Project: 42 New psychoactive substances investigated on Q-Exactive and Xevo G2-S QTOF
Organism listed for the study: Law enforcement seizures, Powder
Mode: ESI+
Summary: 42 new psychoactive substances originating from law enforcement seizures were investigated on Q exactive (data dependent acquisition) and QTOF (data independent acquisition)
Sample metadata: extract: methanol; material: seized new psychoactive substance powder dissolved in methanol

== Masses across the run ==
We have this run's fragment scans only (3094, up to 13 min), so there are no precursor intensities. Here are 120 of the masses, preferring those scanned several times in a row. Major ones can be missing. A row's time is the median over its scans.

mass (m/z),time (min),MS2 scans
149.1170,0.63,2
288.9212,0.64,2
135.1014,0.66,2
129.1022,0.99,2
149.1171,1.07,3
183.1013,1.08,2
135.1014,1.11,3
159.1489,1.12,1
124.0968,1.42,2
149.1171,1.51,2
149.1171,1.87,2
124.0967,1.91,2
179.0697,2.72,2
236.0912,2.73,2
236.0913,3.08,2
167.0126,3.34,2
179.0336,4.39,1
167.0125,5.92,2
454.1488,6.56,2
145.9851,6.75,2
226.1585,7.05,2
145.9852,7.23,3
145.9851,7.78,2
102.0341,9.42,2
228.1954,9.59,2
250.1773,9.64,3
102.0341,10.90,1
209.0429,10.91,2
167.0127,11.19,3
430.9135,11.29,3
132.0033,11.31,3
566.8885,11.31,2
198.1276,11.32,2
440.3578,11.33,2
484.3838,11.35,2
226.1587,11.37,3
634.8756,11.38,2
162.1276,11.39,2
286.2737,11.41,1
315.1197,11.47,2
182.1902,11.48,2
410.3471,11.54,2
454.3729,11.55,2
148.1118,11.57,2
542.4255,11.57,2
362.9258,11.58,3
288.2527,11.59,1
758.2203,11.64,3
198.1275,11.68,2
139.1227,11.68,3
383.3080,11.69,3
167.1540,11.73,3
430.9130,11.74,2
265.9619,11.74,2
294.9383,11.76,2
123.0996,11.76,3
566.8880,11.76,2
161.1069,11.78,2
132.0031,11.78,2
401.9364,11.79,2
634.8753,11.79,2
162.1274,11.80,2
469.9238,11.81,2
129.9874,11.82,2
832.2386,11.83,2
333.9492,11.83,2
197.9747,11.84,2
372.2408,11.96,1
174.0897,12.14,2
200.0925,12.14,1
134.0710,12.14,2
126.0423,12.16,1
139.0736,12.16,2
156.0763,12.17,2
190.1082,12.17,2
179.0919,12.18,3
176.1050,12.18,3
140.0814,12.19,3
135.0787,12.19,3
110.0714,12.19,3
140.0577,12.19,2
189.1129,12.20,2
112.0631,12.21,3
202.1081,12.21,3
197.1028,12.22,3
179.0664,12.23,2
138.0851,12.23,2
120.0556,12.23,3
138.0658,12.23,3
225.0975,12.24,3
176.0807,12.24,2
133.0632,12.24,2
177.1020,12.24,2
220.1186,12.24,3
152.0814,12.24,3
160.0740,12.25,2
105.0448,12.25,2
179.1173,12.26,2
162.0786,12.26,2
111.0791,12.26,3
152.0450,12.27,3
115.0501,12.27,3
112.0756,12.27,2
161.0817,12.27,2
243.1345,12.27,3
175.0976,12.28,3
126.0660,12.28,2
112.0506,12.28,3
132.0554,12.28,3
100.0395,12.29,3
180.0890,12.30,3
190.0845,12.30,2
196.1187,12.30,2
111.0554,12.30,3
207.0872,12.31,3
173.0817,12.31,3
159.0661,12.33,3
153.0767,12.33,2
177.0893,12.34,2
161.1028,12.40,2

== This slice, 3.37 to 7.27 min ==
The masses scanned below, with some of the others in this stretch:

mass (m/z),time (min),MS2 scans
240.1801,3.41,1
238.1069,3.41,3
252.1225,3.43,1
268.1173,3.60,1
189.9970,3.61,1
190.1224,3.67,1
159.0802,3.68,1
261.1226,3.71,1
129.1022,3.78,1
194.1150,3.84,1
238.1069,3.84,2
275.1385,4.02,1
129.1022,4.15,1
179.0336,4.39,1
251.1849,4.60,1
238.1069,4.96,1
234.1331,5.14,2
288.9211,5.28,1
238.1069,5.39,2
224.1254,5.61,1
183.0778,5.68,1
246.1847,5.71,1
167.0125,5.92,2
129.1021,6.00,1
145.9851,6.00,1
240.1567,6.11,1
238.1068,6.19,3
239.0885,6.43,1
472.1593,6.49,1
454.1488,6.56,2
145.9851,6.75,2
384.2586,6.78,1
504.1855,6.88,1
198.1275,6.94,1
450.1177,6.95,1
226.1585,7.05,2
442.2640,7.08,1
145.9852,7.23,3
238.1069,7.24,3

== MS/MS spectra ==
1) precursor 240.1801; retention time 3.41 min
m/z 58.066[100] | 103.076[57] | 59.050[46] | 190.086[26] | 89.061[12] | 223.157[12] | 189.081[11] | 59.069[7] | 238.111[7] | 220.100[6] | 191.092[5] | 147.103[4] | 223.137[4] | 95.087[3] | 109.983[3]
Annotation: The ion is C10H26NO5+. (p = 0.97). Class: Organooxygen compounds.
Fragment ions:
  59.050 C3H7O+
  89.061 C4H9O2+
  103.076 C5H11O2+
  147.103 C7H15O3+

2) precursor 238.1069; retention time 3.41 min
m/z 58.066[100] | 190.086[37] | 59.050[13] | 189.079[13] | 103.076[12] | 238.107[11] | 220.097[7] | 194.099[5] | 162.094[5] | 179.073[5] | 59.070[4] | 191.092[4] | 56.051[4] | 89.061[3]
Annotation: C12H16NO4+ fits the precursor's mass; [M+H]+ of C12H15NO4. Structure not assigned.
Fragment ions:
  58.066 C3H8N+ loss of C9H8O4
  59.050 C3H7O+ loss of C9H9NO3
  103.076 C5H11O2+ loss of C7H5NO2
  179.073 C10H11O3+ loss of C2H5NO
  190.086 C11H12NO2+ loss of CH4O2
  220.097 C12H14NO3+ loss of H2O
  238.107 precursor

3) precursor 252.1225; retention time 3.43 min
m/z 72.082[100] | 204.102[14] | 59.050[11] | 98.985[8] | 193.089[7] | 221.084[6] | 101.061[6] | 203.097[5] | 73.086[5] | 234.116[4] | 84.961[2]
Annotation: Formula C13H17NO4 ([M+H]+), rings plus double bonds: 6. No structure assigned.
Fragment ions:
  59.050 C3H7O+ loss of C10H11NO3
  72.082 C4H10N+ loss of C9H8O4
  101.061 C5H9O2+ loss of C8H9NO2
  204.102 C12H14NO2+ loss of CH4O2

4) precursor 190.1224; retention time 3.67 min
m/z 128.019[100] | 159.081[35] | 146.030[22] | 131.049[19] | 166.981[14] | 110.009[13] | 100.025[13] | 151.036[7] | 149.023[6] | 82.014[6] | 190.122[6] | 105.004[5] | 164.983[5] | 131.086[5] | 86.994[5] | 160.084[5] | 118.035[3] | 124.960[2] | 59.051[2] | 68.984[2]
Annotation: Losses from the precursor: CH5N to 159.081, C3H9N to 131.049.

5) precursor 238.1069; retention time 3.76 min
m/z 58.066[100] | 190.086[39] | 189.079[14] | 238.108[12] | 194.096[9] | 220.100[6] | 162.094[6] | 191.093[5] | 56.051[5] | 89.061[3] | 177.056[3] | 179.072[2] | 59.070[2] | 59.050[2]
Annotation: Tentative composition C12H16NO4+. The call may need more than this one scan. (p = 0.67).
Fragment ions:
  56.051 C3H6N+ loss of C9H10O4
  58.066 C3H8N+ loss of C9H8O4
  190.086 C11H12NO2+ loss of CH4O2
  220.100 C12H14NO3+ loss of H2O
  238.108 precursor

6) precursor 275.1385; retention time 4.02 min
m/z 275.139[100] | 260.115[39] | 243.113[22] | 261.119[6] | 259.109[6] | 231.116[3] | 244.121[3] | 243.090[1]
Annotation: Losses from the precursor: CH4O to 243.113. Ranked ion formulas (unconfirmed): C15H19N2O3+ 0.85. If right, neutral C15H18N2O3, [M+H]+. Assuming C15H19N2O3+: peaks explained: 259.109 C14H15N2O3+, 243.113 C14H15N2O2+.

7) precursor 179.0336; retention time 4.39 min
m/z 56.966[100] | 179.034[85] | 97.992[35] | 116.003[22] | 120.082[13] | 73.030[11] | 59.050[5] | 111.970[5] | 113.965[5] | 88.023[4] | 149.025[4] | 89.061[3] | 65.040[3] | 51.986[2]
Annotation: Likely calcium adduct ion: CaC3H11N2O4+. (p = 0.54)

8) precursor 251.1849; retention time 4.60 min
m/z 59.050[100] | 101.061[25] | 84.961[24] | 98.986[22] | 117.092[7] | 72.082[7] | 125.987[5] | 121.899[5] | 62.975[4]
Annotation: Likely formula C12H26O5 ([M+H]+, ion C12H27O5+). (p = 0.98). Class: Organooxygen compounds.
Chance of each structure for C12H26O5 [M+H]+:
  Tetrapropylene glycol, CC(O)COC(C)COC(C)COC(C)CO 22%
  CC(O)COC(C)COCC(C)OCC(C)O 4%
  none of these 74%
Fragment ions:
  59.050 C3H7O+ loss of C9H20O4
  101.061 C5H9O2+
  117.092 C6H13O2+ loss of C6H14O3

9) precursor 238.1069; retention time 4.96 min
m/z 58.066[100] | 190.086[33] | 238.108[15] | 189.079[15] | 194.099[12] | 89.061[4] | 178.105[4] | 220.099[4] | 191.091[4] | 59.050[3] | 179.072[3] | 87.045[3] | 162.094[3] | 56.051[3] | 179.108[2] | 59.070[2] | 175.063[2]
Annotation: Tentative composition C12H16NO4+. The call may need more than this one scan. (p = 0.70).
Chance of each structure for C12H15NO4 [M+H]+:
  4-(4-carboxybutylamino)benzoic acid, O=C(O)CCCCNc1ccc(C(=O)O)cc1 10%
  none of these 90%
Fragment ions:
  58.066 C3H8N+ loss of C9H8O4
  89.061 C4H9O2+ loss of C8H7NO2
  190.086 C11H12NO2+ loss of CH4O2
  238.108 precursor

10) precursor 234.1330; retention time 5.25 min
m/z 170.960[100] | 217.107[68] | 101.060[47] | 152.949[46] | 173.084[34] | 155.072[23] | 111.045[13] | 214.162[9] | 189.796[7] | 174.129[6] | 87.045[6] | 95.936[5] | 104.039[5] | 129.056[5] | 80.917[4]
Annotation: The ion is C10H20NO5+. This scan alone may not settle the call. Some main peaks are unassigned, so the spectrum may be mixed.

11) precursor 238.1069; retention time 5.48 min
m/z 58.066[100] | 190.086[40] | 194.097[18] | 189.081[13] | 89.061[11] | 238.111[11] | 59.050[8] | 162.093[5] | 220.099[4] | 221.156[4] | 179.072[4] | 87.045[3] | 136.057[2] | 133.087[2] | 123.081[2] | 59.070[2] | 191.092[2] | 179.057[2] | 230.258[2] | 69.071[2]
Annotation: Tentative composition C12H16NO4+. The call may need more than this one scan. (p = 0.64).
Fragment ions:
  58.066 C3H8N+ loss of C9H8O4
  59.050 C3H7O+ loss of C9H9NO3
  89.061 C4H9O2+ loss of C8H7NO2
  162.093 C10H12NO+ loss of C2H4O3
  190.086 C11H12NO2+ loss of CH4O2
  220.099 C12H14NO3+ loss of H2O
  238.111 precursor

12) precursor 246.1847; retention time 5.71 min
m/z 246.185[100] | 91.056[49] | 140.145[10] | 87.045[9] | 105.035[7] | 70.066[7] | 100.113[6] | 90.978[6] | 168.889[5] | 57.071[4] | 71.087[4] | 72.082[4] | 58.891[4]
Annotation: Likely formula C16H23NO ([M+H]+, ion C16H24NO+). (p = 0.93).
Chance of each structure for C16H23NO [M+H]+:
  alpha-PHP, CCCCC(C(=O)c1ccccc1)N1CCCC1 27%
  4-methyl-1-phenyl-2-pyrrolidin-1-ylpentan-1-one, CC(C)CC(C(=O)c1ccccc1)N1CCCC1 3%
  none of these 70%
Fragment ions:
  57.071 C4H9+ loss of C12H15NO
  70.066 C4H8N+ loss of C12H16O
  71.087 C5H11+ loss of C11H13NO
  72.082 C4H10N+ loss of C12H14O
  91.056 C7H7+ loss of C9H17NO
  100.113 C6H14N+ loss of C10H10O
  105.035 C7H5O+ loss of C9H19N
  140.145 C9H18N+ loss of C7H6O
  246.185 precursor

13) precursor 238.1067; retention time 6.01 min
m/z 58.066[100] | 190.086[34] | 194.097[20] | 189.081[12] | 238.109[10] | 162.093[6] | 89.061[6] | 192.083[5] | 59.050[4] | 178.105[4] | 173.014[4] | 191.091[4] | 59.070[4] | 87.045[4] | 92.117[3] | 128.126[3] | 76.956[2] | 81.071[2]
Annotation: Ranked ion formulas (unconfirmed): C12H16NO4+ 0.75. If right, neutral C12H15NO4, [M+H]+. Assuming C12H16NO4+: peaks explained: 190.086 C11H12NO2+, 162.093 C10H12NO+, 89.061 C4H9O2+, 59.050 C3H7O+, 58.066 C3H8N+.

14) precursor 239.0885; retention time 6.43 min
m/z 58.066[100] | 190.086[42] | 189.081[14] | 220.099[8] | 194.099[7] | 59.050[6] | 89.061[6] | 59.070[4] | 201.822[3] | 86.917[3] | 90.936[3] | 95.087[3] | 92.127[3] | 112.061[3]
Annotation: Low-mass fragments fit 89.061 C4H9O2+, 59.050 C3H7O+.

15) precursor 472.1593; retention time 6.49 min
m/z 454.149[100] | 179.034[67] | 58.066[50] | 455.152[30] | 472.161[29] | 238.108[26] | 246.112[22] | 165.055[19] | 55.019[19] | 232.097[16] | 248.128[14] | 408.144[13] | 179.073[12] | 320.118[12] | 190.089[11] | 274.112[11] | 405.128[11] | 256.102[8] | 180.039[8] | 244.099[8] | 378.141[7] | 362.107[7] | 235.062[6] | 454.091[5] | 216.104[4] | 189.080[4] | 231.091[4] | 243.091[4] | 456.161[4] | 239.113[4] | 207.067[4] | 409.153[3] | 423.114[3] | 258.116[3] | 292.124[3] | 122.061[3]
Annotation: Losses from the precursor: H2O to 454.149, CH2O2 + H2O to 408.144. Low-mass fragments fit 58.066 C3H8N+, 55.019 C3H3O+. Ranked ion formulas (unconfirmed): C19H26N3O11+ 0.12.

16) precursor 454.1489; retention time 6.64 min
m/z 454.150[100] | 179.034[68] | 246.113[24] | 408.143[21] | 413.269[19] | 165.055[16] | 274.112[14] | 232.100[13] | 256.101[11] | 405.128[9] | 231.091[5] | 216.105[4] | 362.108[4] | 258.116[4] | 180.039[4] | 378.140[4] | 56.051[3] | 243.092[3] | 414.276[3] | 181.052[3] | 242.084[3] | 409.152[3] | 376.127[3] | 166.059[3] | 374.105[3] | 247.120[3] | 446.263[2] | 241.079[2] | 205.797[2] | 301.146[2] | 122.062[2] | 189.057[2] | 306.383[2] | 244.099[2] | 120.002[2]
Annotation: Losses from the precursor: CH2O2 to 408.143. Ranked ion formulas (unconfirmed): C16H28N3O10S+ 0.22.

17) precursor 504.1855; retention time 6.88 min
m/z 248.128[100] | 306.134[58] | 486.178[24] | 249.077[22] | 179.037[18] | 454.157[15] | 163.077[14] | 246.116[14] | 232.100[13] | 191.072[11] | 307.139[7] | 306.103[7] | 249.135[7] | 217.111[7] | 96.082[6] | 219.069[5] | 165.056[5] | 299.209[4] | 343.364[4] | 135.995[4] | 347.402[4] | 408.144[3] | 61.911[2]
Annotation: Losses from the precursor: H2O to 486.178. Low-mass fragments fit 96.082 C6H10N+. Ranked ion formulas (unconfirmed): C18H35NO13P+ 0.19.

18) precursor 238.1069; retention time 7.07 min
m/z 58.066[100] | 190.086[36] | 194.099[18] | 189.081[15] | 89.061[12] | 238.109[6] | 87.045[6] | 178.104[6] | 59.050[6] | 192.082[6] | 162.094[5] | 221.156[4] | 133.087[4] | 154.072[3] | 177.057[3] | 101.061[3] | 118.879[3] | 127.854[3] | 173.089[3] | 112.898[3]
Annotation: Tentative composition C12H16NO4+. The call may need more than this one scan. (p = 0.63).
Fragment ions:
  58.066 C3H8N+ loss of C9H8O4
  59.050 C3H7O+ loss of C9H9NO3
  87.045 C4H7O2+ loss of C8H9NO2
  89.061 C4H9O2+ loss of C8H7NO2
  133.087 C6H13O3+ loss of C6H3NO
  190.086 C11H12NO2+ loss of CH4O2
  238.109 precursor

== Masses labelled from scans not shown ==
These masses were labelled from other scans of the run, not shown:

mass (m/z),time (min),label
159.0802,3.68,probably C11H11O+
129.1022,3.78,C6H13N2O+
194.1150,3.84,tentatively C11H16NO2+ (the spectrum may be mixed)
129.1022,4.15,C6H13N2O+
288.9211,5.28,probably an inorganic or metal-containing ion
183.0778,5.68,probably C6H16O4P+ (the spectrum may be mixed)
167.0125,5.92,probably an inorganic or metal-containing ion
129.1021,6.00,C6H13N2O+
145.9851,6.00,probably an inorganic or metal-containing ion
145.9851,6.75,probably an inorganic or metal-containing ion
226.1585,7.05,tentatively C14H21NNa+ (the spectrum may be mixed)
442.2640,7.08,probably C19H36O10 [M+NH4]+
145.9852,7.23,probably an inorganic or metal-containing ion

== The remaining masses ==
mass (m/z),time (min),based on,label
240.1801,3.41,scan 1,C10H26NO5+
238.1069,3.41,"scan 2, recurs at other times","probably C12H15NO4 [M+H]+ (perhaps background, or a peak's tail)"
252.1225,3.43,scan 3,probably C13H17NO4 [M+H]+
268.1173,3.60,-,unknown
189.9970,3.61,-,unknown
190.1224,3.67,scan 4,unknown
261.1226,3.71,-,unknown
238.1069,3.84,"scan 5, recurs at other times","tentatively C12H16NO4+ (perhaps background, or a peak's tail)"
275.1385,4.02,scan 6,unknown
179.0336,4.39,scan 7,probably a calcium adduct ion
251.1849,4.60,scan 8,probably C12H26O5 [M+H]+
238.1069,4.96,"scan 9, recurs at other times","tentatively C12H16NO4+ (perhaps background, or a peak's tail)"
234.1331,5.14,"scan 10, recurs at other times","probably C10H20NO5+ (the spectrum may be mixed) (perhaps background, or a peak's tail)"
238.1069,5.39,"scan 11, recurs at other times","tentatively C12H16NO4+ (perhaps background, or a peak's tail)"
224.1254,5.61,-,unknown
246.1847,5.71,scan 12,probably C16H23NO [M+H]+
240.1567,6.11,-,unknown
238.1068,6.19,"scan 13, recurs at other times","unknown (perhaps background, or a peak's tail)"
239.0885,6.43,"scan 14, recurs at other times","unknown (perhaps background, or a peak's tail)"
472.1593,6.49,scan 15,unknown
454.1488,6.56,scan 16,unknown
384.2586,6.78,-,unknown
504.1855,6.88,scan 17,unknown
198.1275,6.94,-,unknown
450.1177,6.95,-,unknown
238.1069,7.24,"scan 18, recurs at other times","tentatively C12H16NO4+ (perhaps background, or a peak's tail)"